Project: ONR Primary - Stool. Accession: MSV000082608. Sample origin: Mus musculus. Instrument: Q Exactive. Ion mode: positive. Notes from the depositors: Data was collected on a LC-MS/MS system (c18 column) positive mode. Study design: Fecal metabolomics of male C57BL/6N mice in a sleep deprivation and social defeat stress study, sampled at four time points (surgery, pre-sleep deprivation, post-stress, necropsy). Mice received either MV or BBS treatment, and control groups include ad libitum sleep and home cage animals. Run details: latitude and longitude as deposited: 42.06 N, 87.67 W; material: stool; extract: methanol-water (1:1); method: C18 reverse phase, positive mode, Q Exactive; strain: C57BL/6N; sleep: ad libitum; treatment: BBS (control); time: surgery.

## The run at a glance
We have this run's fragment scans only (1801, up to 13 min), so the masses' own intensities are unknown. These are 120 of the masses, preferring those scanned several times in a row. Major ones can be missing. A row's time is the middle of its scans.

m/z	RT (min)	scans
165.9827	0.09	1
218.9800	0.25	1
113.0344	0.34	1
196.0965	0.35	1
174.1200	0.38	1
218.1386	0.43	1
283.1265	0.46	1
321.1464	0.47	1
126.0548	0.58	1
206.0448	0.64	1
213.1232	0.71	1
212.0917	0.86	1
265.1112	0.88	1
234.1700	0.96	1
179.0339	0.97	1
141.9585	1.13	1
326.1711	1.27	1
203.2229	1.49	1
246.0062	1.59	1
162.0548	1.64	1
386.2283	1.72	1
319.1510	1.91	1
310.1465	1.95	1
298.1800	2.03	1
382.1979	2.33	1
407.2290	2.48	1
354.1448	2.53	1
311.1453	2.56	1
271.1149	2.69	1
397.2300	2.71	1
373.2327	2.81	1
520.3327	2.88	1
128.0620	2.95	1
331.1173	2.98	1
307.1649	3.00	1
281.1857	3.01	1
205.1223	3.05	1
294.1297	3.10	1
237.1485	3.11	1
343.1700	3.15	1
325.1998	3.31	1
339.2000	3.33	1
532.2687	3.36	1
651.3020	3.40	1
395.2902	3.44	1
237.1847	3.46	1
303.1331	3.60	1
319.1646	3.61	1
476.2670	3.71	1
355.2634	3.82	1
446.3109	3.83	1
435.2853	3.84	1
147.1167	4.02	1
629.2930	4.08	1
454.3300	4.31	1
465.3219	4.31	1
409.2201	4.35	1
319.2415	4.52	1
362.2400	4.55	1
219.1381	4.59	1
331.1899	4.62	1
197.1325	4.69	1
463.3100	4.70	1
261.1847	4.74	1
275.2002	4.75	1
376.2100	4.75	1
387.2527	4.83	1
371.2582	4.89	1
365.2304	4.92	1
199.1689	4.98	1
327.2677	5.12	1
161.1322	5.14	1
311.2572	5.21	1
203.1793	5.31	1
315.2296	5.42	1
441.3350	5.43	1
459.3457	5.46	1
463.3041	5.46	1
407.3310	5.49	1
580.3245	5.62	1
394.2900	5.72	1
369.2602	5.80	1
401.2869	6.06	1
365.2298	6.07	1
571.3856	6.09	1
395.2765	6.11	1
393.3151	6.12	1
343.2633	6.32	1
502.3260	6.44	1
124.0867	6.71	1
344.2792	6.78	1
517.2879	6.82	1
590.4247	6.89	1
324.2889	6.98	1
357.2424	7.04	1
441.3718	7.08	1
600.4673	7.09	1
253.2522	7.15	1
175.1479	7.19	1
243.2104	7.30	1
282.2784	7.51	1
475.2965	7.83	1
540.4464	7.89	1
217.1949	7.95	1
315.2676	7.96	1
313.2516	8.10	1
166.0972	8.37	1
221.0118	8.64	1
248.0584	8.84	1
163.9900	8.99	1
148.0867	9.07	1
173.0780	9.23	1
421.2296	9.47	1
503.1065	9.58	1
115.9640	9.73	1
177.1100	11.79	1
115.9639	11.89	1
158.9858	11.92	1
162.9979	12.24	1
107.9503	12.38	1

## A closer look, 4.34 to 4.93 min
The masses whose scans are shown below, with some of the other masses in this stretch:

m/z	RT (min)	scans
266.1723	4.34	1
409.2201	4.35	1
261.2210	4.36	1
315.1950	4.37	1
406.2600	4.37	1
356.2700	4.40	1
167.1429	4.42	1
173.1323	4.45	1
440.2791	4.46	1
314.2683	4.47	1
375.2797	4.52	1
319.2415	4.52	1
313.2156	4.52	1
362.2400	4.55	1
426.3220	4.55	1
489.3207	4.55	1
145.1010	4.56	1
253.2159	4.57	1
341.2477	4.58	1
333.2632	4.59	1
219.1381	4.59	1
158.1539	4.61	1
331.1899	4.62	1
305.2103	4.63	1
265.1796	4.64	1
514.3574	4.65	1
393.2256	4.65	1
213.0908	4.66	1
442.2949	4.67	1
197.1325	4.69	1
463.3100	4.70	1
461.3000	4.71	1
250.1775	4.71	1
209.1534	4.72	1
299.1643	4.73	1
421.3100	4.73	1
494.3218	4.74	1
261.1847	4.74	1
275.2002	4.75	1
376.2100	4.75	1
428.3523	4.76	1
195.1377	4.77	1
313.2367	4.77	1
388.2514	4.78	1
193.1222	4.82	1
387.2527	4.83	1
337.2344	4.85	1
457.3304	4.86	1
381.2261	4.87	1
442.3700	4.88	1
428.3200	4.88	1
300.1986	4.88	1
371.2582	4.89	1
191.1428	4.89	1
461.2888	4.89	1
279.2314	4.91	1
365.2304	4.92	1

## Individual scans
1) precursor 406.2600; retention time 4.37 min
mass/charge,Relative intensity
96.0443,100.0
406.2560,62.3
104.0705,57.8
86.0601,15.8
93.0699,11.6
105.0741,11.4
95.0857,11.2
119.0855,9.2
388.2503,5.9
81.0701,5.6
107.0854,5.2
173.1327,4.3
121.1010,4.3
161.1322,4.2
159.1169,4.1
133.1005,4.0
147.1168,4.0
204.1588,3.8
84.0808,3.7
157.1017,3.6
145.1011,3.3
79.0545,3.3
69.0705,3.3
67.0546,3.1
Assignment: Ranked ion formulas (unconfirmed): C20H40NO5S+ 0.19. Fragments with one fitting formula: 119.0855 C9H11+, 107.0854 C8H11+, 104.0705 C4H10NO2+, 96.0443 C5H6NO+, 95.0857 C7H11+, 93.0699 C7H9+, 86.0601 C4H8NO+, 81.0701 C6H9+.

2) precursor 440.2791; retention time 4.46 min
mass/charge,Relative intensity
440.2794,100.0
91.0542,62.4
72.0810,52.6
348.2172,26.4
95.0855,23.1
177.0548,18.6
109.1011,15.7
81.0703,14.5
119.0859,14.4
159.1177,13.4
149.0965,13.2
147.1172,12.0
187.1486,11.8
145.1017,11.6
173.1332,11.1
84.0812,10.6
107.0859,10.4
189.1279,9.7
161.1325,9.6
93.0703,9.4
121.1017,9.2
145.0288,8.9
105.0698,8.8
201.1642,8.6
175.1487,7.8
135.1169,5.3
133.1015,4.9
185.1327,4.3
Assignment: Ion formula C27H38NO4+; adduct and structure open.
Annotated peaks: 440.2794: precursor; 348.2172: C20H30NO4+ loss of C7H8; 201.1642: C15H21+; 189.1279: C13H17O+; 187.1486: C14H19+; 185.1327: C14H17+; 177.0548: C10H9O3+; 175.1487: C13H19+; 173.1332: C13H17+; 161.1325: C12H17+; 159.1177: C12H15+; 149.0965: C10H13O+; 147.1172: C11H15+; 145.1017: C11H13+; 145.0288: C9H5O2+; 135.1169: C10H15+; 133.1015: C10H13+; 121.1017: C9H13+; 119.0859: C9H11+; 109.1011: C8H13+; 107.0859: C8H11+; 105.0698: C8H9+; 95.0855: C7H11+; 93.0703: C7H9+; 91.0542: C7H7+; 84.0812: C5H10N+; 81.0703: C6H9+; 72.0810: C4H10N+

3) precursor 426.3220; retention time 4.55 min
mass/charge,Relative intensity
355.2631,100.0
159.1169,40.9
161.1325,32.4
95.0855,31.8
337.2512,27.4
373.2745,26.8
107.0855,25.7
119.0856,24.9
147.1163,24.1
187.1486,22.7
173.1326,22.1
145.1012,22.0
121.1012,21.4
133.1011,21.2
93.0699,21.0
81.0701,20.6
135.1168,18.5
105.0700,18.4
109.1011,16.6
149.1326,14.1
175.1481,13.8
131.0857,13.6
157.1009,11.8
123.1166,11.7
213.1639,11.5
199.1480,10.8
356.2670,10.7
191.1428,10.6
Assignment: Ion C24H44NO5+, likely [M+NH4]+ of C24H40O5; structure open. Likely class: Steroids and steroid derivatives.
Annotated peaks: 373.2745: C24H37O3+ loss of 2 H2O + NH3; 355.2631: C24H35O2+; 337.2512: C24H33O+; 213.1639: C16H21+; 199.1480: C15H19+; 191.1428: C13H19O+; 187.1486: C14H19+; 175.1481: C13H19+; 173.1326: C13H17+; 161.1325: C12H17+; 159.1169: C12H15+; 157.1009: C12H13+; 149.1326: C11H17+; 147.1163: C11H15+; 145.1012: C11H13+; 135.1168: C10H15+; 133.1011: C10H13+; 131.0857: C10H11+; 123.1166: C9H15+; 121.1012: C9H13+; 119.0856: C9H11+; 109.1011: C8H13+; 107.0855: C8H11+; 105.0700: C8H9+; 95.0855: C7H11+; 93.0699: C7H9+; 81.0701: C6H9+

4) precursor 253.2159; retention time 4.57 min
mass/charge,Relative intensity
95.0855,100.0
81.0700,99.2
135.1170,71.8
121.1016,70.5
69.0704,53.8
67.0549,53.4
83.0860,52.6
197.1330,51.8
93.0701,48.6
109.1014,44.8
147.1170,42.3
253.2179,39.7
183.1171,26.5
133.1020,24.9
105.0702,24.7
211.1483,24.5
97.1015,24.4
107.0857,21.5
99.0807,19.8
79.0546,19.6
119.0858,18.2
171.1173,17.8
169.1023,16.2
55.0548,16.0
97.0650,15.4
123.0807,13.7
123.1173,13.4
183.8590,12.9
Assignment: Ion formula C16H29O2+; adduct and structure open.
Annotated peaks: 253.2179: precursor; 135.1170: C10H15+; 133.1020: C10H13+; 123.1173: C9H15+; 123.0807: C8H11O+; 121.1016: C9H13+; 119.0858: C9H11+; 109.1014: C8H13+; 107.0857: C8H11+; 105.0702: C8H9+; 99.0807: C6H11O+; 97.1015: C7H13+; 97.0650: C6H9O+; 95.0855: C7H11+; 93.0701: C7H9+; 83.0860: C6H11+; 81.0700: C6H9+; 79.0546: C6H7+; 69.0704: C5H9+; 67.0549: C5H7+; 55.0548: C4H7+

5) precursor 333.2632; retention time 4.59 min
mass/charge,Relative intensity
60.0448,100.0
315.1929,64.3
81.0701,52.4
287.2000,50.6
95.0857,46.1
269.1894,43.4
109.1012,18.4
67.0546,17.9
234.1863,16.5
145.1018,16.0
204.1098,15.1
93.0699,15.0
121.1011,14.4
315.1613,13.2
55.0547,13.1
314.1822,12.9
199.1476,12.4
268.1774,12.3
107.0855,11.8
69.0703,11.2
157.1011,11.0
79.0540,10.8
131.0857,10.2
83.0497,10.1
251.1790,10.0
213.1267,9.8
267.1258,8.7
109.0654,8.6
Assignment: Fragments with one fitting formula: 131.0857 C10H11+, 121.1011 C9H13+, 109.1012 C8H13+, 107.0855 C8H11+, 95.0857 C7H11+, 93.0699 C7H9+, 81.0701 C6H9+, 79.0540 C6H7+, 69.0703 C5H9+, 67.0546 C5H7+, 60.0448 C2H6NO+, 55.0547 C4H7+.

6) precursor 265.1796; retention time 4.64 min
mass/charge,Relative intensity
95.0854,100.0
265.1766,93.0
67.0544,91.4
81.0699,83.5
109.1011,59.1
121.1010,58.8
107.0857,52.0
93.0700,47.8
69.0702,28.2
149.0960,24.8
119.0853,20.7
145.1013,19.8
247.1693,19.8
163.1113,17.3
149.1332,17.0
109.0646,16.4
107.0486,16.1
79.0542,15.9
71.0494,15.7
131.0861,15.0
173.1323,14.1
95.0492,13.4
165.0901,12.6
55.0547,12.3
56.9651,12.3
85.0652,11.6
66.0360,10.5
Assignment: Ion formula C16H25O3+; adduct and structure open.
Annotated peaks: 265.1766: precursor; 247.1693: C16H23O2+ loss of H2O; 173.1323: C13H17+ loss of C3H8O3; 165.0901: C10H13O2+; 163.1113: C11H15O+; 149.1332: C11H17+; 149.0960: C10H13O+; 145.1013: C11H13+; 131.0861: C10H11+; 121.1010: C9H13+; 119.0853: C9H11+; 109.1011: C8H13+; 109.0646: C7H9O+; 107.0857: C8H11+; 107.0486: C7H7O+; 95.0854: C7H11+; 95.0492: C6H7O+; 93.0700: C7H9+; 85.0652: C5H9O+; 81.0699: C6H9+; 79.0542: C6H7+; 71.0494: C4H7O+; 69.0702: C5H9+; 67.0544: C5H7+; 55.0547: C4H7+

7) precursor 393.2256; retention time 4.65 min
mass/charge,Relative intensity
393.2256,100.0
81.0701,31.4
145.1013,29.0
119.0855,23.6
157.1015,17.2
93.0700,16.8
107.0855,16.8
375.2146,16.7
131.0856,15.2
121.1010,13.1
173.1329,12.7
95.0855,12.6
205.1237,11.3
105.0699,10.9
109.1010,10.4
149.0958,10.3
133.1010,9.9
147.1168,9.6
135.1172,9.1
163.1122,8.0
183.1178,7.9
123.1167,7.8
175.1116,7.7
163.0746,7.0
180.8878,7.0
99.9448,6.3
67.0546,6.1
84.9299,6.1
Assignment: Best ion formula, uncertain: C22H33O6+.
Structure candidates, most likely first: CC(=O)OC1CC2C(C)(C)CCCC2(C)C2CCC3C(=O)OC4OC(O)C12C43 as [M+H]+ 0.14; Forskolin, C=CC1(C)CC(=O)C2(O)C(C)(O1)C(OC(C)=O)C(O)C1C(C)(C)CCC(O)C12C as [M+H-H2O]+ 0.08; other 0.78
Annotated peaks: 393.2256: precursor; 175.1116: C12H15O+; 173.1329: C13H17+; 163.1122: C11H15O+; 163.0746: C10H11O2+; 157.1015: C12H13+; 149.0958: C10H13O+; 147.1168: C11H15+; 145.1013: C11H13+; 135.1172: C10H15+; 133.1010: C10H13+; 131.0856: C10H11+; 123.1167: C9H15+; 121.1010: C9H13+; 119.0855: C9H11+; 109.1010: C8H13+; 107.0855: C8H11+; 105.0699: C8H9+; 95.0855: C7H11+; 93.0700: C7H9+; 81.0701: C6H9+; 67.0546: C5H7+

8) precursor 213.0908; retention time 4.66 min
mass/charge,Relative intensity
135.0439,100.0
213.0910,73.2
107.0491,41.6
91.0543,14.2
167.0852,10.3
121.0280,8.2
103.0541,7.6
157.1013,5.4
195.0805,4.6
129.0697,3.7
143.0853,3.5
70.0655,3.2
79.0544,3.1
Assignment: Ion formula C14H13O2+; adduct and structure open. Likely class: Stilbenes.
Annotated peaks: 213.0910: precursor; 195.0805: C14H11O+ loss of H2O; 167.0852: C13H11+ loss of CH2O2; 157.1013: C12H13+ loss of C2O2; 135.0439: C8H7O2+ loss of C6H6; 121.0280: C7H5O2+ loss of C7H8; 107.0491: C7H7O+; 103.0541: C8H7+; 91.0543: C7H7+

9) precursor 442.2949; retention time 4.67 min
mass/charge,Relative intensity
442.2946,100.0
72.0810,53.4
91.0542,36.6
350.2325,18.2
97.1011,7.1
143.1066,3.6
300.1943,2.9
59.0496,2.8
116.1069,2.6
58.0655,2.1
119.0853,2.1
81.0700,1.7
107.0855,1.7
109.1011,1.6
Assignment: Best ion formula, uncertain: C27H40NO4+.
Structure candidates for C27H40NO4 [M]+, most likely first: CC(C)(CC(C)(C)c1ccc(OCCOCC[N+](C)(C)Cc2ccccc2)cc1)C(=O)O (in silico) 0.12; other 0.88
Annotated peaks: 442.2946: precursor; 350.2325: C20H32NO4+ loss of C7H8; 143.1066: C8H15O2+; 116.1069: C6H14NO+; 97.1011: C7H13+; 91.0542: C7H7+; 72.0810: C4H10N+; 59.0496: C3H7O+; 58.0655: C3H8N+

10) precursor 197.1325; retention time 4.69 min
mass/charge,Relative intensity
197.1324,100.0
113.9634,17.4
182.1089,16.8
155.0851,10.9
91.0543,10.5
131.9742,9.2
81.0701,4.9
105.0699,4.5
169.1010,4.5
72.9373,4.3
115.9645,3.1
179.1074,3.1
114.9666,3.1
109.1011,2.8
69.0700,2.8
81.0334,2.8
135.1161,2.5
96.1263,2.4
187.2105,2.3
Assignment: Best ion formula, uncertain: C15H17+. May be an in-source fragment.
Annotated peaks: 197.1324: precursor; 182.1089: C14H14+•; 169.1010: C13H13+ loss of C2H4; 155.0851: C12H11+ loss of C3H6; 109.1011: C8H13+ loss of C7H4; 105.0699: C8H9+ loss of C7H8; 91.0543: C7H7+; 81.0701: C6H9+; 69.0700: C5H9+

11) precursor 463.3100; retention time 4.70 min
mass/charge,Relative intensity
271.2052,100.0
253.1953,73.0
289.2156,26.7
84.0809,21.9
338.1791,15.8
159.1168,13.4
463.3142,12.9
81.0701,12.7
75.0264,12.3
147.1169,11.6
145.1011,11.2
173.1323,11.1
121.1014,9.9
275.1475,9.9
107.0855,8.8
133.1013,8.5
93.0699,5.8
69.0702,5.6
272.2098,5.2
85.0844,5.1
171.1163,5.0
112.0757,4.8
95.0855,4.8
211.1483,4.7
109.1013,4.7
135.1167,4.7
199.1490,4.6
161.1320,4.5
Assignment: Fragments with one fitting formula: 173.1323 C13H17+, 159.1168 C12H15+, 147.1169 C11H15+, 145.1011 C11H13+, 133.1013 C10H13+, 121.1014 C9H13+, 107.0855 C8H11+, 93.0699 C7H9+, 84.0809 C5H10N+, 81.0701 C6H9+, 69.0702 C5H9+. Often a marker: 84.0809 (lysine or pipecolate immonium); isomers are possible.

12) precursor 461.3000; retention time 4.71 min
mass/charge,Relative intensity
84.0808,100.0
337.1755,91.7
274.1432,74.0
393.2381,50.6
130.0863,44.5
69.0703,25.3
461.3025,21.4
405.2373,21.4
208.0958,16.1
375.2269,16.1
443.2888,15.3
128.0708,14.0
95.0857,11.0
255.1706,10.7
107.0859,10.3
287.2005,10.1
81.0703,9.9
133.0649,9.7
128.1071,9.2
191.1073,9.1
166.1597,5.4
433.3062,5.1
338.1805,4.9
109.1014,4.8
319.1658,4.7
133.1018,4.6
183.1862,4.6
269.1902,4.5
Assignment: Ion C26H41N2O5+, likely [M+H]+ of C26H40N2O5; structure open.
Annotated peaks: 461.3025: precursor; 443.2888: C26H39N2O4+ loss of H2O; 433.3062: C25H41N2O4+ loss of CO; 405.2373: C22H33N2O5+ loss of C4H8; 393.2381: C21H33N2O5+ loss of C5H8; 375.2269: C21H31N2O4+ loss of C5H10O; 337.1755: C17H25N2O5+; 319.1658: C17H23N2O4+; 287.2005: C19H27O2+; 274.1432: C16H20NO3+; 269.1902: C19H25O+; 255.1706: C13H23N2O3+; 208.0958: C11H14NO3+; 191.1073: C12H15O2+; 183.1862: C11H23N2+; 166.1597: C11H20N+; 133.1018: C10H13+; 133.0649: C9H9O+; 130.0863: C6H12NO2+; 128.1071: C7H14NO+; 128.0708: C6H10NO2+; 109.1014: C8H13+; 107.0859: C8H11+; 95.0857: C7H11+; 84.0808: C5H10N+; 81.0703: C6H9+; 69.0703: C5H9+

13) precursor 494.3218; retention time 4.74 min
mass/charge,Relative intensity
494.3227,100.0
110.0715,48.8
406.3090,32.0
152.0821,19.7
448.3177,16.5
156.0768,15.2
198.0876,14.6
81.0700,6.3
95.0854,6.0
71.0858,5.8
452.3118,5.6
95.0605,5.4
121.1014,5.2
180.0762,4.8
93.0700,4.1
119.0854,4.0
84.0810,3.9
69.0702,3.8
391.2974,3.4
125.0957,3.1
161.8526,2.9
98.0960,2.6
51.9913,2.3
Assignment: Ion C26H44N3O6+, likely [M+H]+ of C26H43N3O6; structure open. Likely class: Carboxylic acids and derivatives.
Structure candidates for C26H43N3O6 [M+H]+, most likely first: CC(=O)N(C(=O)CCCCCCCCCCCCCCCCC(=O)O)C(Cc1cnc[nH]1)C(=O)O (in silico) 0.17; other 0.83
Annotated peaks: 494.3227: precursor; 452.3118: C24H42N3O5+ loss of C2H2O; 448.3177: C25H42N3O4+ loss of CH2O2; 406.3090: C25H42O4+•; 198.0876: C8H12N3O3+; 180.0762: C8H10N3O2+; 156.0768: C6H10N3O2+; 152.0821: C7H10N3O+; 125.0957: C8H13O+; 121.1014: C9H13+; 119.0854: C9H11+; 110.0715: C5H8N3+; 98.0960: C6H12N+; 95.0854: C7H11+; 95.0605: C5H7N2+; 93.0700: C7H9+; 84.0810: C5H10N+; 81.0700: C6H9+; 71.0858: C5H11+; 69.0702: C5H9+

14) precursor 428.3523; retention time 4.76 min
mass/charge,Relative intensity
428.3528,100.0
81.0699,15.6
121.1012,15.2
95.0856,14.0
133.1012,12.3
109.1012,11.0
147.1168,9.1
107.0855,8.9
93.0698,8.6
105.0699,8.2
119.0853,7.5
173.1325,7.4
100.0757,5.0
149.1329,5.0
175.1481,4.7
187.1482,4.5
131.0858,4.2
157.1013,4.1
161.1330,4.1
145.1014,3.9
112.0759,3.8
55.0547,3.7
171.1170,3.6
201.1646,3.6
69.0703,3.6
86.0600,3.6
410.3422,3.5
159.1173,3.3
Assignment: Ion formula C28H46NO2+; adduct and structure open.
Annotated peaks: 428.3528: precursor; 410.3422: C28H44NO+ loss of H2O; 201.1646: C15H21+; 187.1482: C14H19+; 175.1481: C13H19+; 173.1325: C13H17+; 171.1170: C13H15+; 161.1330: C12H17+; 159.1173: C12H15+; 157.1013: C12H13+; 149.1329: C11H17+; 147.1168: C11H15+; 145.1014: C11H13+; 133.1012: C10H13+; 131.0858: C10H11+; 121.1012: C9H13+; 119.0853: C9H11+; 112.0759: C6H10NO+; 109.1012: C8H13+; 107.0855: C8H11+; 105.0699: C8H9+; 100.0757: C5H10NO+; 95.0856: C7H11+; 93.0698: C7H9+; 86.0600: C4H8NO+; 81.0699: C6H9+; 69.0703: C5H9+; 55.0547: C4H7+

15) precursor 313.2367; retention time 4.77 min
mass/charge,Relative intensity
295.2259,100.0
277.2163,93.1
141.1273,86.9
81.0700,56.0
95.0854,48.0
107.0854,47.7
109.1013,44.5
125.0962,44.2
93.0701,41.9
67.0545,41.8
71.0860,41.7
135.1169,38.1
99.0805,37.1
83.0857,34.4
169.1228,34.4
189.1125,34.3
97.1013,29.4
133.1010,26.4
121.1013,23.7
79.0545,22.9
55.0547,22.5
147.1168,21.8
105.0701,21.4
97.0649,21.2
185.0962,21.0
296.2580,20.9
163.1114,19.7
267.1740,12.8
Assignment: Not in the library, but it fragments like FA 18:3;O offset by +18.0106 = +H2O. Ion formula C18H33O4+. Reads as water added: a hydrated form, or a less dehydrated ion of the same compound. Treat the relationship as a lead only.
Annotated peaks: 295.2259: C18H31O3+ loss of H2O; 277.2163: C18H29O2+ loss of 2 H2O; 169.1228: C10H17O2+; 163.1114: C11H15O+; 147.1168: C11H15+; 141.1273: C9H17O+; 135.1169: C10H15+; 133.1010: C10H13+; 125.0962: C8H13O+; 121.1013: C9H13+; 109.1013: C8H13+; 107.0854: C8H11+; 105.0701: C8H9+; 99.0805: C6H11O+; 97.1013: C7H13+; 97.0649: C6H9O+; 95.0854: C7H11+; 93.0701: C7H9+; 83.0857: C6H11+; 81.0700: C6H9+; 79.0545: C6H7+; 71.0860: C5H11+; 67.0545: C5H7+; 55.0547: C4H7+

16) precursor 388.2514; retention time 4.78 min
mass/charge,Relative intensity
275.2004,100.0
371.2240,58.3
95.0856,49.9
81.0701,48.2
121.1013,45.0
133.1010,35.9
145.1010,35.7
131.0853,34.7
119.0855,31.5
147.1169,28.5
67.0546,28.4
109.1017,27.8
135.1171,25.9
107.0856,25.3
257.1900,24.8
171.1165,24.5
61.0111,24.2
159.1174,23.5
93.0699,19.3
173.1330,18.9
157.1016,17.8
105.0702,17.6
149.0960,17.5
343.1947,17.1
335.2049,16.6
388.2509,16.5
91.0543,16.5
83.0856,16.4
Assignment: Best ion formula, uncertain: C20H38NO4S+.
Annotated peaks: 388.2509: precursor; 371.2240: C20H35O4S+ loss of NH3; 343.1947: C18H31O4S+ loss of C2H7N; 335.2049: C20H31O2S+ loss of 2 H2O + NH3; 275.2004: C18H27O2+; 257.1900: C18H25O+; 173.1330: C13H17+; 171.1165: C13H15+; 159.1174: C12H15+; 157.1016: C12H13+; 149.0960: C10H13O+; 147.1169: C11H15+; 145.1010: C11H13+; 135.1171: C10H15+; 133.1010: C10H13+; 131.0853: C10H11+; 121.1013: C9H13+; 119.0855: C9H11+; 109.1017: C8H13+; 107.0856: C8H11+; 105.0702: C8H9+; 95.0856: C7H11+; 93.0699: C7H9+; 91.0543: C7H7+; 83.0856: C6H11+; 81.0701: C6H9+; 67.0546: C5H7+; 61.0111: C2H5S+

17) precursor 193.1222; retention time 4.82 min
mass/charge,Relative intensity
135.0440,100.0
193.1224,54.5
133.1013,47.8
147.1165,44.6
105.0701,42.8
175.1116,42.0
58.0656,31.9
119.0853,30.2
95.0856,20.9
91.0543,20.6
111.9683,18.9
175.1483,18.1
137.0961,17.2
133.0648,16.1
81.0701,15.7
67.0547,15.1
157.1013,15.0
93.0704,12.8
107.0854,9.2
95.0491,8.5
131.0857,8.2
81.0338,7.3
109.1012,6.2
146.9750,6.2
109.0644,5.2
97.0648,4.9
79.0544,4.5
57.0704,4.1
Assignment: Tentatively Jasmonic acid, CCC=CCC1C(=O)CCC1CC(=O)O or a related isomer (C12H18O3, [M+H-H2O]+).
Structure candidates for C12H18O3 [M+H-H2O]+, most likely first: Jasmonic acid, CCC=CCC1C(=O)CCC1CC(=O)O 0.14; other 0.86
Annotated peaks: 193.1224: precursor; 175.1116: C12H15O+ loss of H2O; 157.1013: C12H13+ loss of 2 H2O; 147.1165: C11H15+ loss of CH2O2; 137.0961: C9H13O+ loss of C3H4O; 135.0440: C8H7O2+ loss of C4H10; 133.1013: C10H13+ loss of C2H4O2; 133.0648: C9H9O+ loss of C3H8O; 131.0857: C10H11+ loss of C2H6O2; 119.0853: C9H11+ loss of C3H6O2; 109.1012: C8H13+ loss of C4H4O2; 109.0644: C7H9O+ loss of C5H8O; 107.0854: C8H11+ loss of C4H6O2; 105.0701: C8H9+ loss of C4H8O2; 97.0648: C6H9O+ loss of C6H8O; 95.0856: C7H11+ loss of C5H6O2; 95.0491: C6H7O+ loss of C6H10O; 93.0704: C7H9+; 91.0543: C7H7+; 81.0701: C6H9+; 81.0338: C5H5O+; 79.0544: C6H7+; 67.0547: C5H7+; 57.0704: C4H9+

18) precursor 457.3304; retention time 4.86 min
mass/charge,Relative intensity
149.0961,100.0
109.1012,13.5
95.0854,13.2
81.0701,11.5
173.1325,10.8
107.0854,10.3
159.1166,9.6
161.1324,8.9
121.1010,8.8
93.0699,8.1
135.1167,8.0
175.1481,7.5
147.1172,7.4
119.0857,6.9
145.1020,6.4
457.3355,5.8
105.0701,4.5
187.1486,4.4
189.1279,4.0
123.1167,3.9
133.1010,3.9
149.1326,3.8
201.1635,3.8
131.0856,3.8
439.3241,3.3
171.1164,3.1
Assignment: Ion formula C29H45O4+; adduct and structure open.
Annotated peaks: 457.3355: precursor; 189.1279: C13H17O+; 187.1486: C14H19+; 175.1481: C13H19+; 173.1325: C13H17+; 161.1324: C12H17+; 159.1166: C12H15+; 149.0961: C10H13O+; 147.1172: C11H15+; 145.1020: C11H13+; 135.1167: C10H15+; 121.1010: C9H13+; 119.0857: C9H11+; 109.1012: C8H13+; 107.0854: C8H11+; 105.0701: C8H9+; 95.0854: C7H11+; 93.0699: C7H9+; 81.0701: C6H9+

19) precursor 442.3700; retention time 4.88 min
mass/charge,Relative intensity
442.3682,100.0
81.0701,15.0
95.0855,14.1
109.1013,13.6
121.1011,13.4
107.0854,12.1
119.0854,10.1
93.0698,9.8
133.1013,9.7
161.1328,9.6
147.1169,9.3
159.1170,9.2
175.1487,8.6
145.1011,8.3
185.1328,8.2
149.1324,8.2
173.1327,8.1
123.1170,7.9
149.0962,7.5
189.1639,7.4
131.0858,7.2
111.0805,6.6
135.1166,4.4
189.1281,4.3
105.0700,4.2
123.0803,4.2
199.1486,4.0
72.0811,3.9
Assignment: Ranked ion formulas (unconfirmed): C26H52NO2S+ 0.09. Fragments with one fitting formula: 173.1327 C13H17+, 161.1328 C12H17+, 159.1170 C12H15+, 149.1324 C11H17+, 149.0962 C10H13O+, 147.1169 C11H15+, 145.1011 C11H13+, 135.1166 C10H15+, 133.1013 C10H13+, 131.0858 C10H11+, 123.1170 C9H15+, 123.0803 C8H11O+, 121.1011 C9H13+, 119.0854 C9H11+, 111.0805 C7H11O+, 109.1013 C8H13+, 107.0854 C8H11+, 105.0700 C8H9+, 95.0855 C7H11+, 93.0698 C7H9+, 81.0701 C6H9+, 72.0811 C4H10N+.

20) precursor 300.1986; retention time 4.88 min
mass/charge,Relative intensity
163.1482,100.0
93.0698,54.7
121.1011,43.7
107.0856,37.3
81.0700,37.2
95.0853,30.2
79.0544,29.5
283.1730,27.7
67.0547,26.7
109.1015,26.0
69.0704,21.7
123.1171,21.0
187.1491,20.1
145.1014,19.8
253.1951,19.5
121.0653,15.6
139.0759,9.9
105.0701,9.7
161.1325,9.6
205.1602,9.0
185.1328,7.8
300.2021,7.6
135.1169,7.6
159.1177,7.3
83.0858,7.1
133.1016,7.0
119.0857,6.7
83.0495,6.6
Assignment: Ion formula C16H30NO2S+; adduct and structure open.
Annotated peaks: 300.2021: precursor; 283.1730: C16H27O2S+ loss of NH3; 185.1328: C14H17+; 163.1482: C12H19+; 161.1325: C12H17+; 159.1177: C12H15+; 145.1014: C11H13+; 139.0759: C8H11O2+; 135.1169: C10H15+; 133.1016: C10H13+; 123.1171: C9H15+; 121.1011: C9H13+; 121.0653: C8H9O+; 119.0857: C9H11+; 109.1015: C8H13+; 107.0856: C8H11+; 105.0701: C8H9+; 95.0853: C7H11+; 93.0698: C7H9+; 83.0858: C6H11+; 83.0495: C5H7O+; 81.0700: C6H9+; 79.0544: C6H7+; 69.0704: C5H9+; 67.0547: C5H7+

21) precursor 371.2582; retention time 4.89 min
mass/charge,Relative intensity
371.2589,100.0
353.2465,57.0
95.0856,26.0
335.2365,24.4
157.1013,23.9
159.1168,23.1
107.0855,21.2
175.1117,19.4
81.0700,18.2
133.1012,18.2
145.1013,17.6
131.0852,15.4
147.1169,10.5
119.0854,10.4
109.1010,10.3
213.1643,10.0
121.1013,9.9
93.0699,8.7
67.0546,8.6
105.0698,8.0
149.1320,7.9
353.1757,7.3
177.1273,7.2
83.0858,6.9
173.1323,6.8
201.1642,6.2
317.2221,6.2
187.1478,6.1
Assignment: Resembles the [M+H-H2O]+ spectrum of Deoxycholic acid (CC(CCC(=O)O)C1CCC2C3CCC4CC(O)CCC4(C)C3CC(O)C12C, m/z 375.2894); the precursor differs by -H4. Ion formula C24H35O3+. The link is tentative.
Annotated peaks: 371.2589: precursor; 353.2465: C24H33O2+ loss of H2O; 335.2365: C24H31O+ loss of 2 H2O; 201.1642: C15H21+; 187.1478: C14H19+; 173.1323: C13H17+; 159.1168: C12H15+; 157.1013: C12H13+; 149.1320: C11H17+; 147.1169: C11H15+; 145.1013: C11H13+; 133.1012: C10H13+; 131.0852: C10H11+; 121.1013: C9H13+; 119.0854: C9H11+; 109.1010: C8H13+; 107.0855: C8H11+; 105.0698: C8H9+; 95.0856: C7H11+; 93.0699: C7H9+; 83.0858: C6H11+; 81.0700: C6H9+; 67.0546: C5H7+

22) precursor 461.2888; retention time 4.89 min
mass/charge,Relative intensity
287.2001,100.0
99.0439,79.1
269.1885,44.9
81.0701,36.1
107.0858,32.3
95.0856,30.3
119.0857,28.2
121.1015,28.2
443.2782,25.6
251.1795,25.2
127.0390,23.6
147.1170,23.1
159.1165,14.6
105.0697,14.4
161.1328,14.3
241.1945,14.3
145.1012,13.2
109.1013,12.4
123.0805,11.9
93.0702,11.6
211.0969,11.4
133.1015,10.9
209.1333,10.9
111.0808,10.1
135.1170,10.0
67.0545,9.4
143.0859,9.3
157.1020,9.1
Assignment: Ion formula C27H41O6+; adduct and structure open. Likely class: Steroids and steroid derivatives.
Annotated peaks: 443.2782: C27H39O5+ loss of H2O; 287.2001: C19H27O2+; 251.1795: C19H23+; 241.1945: C18H25+; 211.0969: C11H15O4+; 209.1333: C16H17+; 161.1328: C12H17+; 159.1165: C12H15+; 157.1020: C12H13+; 147.1170: C11H15+; 145.1012: C11H13+; 143.0859: C11H11+; 135.1170: C10H15+; 133.1015: C10H13+; 127.0390: C6H7O3+; 123.0805: C8H11O+; 121.1015: C9H13+; 119.0857: C9H11+; 111.0808: C7H11O+; 109.1013: C8H13+; 107.0858: C8H11+; 105.0697: C8H9+; 99.0439: C5H7O2+; 95.0856: C7H11+; 93.0702: C7H9+; 81.0701: C6H9+; 67.0545: C5H7+

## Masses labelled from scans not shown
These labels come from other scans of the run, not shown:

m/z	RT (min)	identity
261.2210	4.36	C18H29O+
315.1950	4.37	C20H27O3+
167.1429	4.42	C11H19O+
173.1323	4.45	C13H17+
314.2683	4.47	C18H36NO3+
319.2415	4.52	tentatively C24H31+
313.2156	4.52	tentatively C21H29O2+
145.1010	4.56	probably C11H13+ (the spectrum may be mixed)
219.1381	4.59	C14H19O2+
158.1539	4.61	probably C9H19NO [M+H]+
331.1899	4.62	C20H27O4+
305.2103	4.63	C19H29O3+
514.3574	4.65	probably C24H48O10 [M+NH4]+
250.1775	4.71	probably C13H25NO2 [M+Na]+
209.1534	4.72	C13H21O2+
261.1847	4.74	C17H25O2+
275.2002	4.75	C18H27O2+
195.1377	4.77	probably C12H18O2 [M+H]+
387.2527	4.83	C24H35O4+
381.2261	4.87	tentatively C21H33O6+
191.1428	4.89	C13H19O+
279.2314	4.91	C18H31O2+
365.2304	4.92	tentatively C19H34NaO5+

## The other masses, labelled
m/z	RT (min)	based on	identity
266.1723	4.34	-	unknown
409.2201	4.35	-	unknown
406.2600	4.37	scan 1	unknown
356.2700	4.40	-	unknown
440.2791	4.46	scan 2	C27H38NO4+
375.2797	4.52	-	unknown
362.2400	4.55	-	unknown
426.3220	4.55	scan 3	probably C24H40O5 [M+NH4]+
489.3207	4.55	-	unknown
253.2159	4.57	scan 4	C16H29O2+
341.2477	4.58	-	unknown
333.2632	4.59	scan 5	unknown
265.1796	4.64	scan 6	C16H25O3+
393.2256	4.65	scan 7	tentatively C22H33O6+
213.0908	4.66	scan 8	C14H13O2+
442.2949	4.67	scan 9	tentatively C27H40NO4+
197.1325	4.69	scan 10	tentatively C15H17+
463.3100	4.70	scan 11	unknown
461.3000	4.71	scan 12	probably C26H40N2O5 [M+H]+
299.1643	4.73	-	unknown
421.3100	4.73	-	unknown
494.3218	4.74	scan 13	probably C26H43N3O6 [M+H]+
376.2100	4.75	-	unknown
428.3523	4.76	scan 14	C28H46NO2+
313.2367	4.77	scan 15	C18H33O4+
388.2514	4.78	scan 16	tentatively C20H38NO4S+
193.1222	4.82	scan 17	tentatively Jasmonic acid or an isomer, C12H18O3 [M+H-H2O]+
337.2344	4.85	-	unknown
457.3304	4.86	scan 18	C29H45O4+
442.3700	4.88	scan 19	unknown
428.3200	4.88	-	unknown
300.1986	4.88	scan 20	C16H30NO2S+
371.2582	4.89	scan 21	C24H35O3+
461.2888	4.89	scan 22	C27H41O6+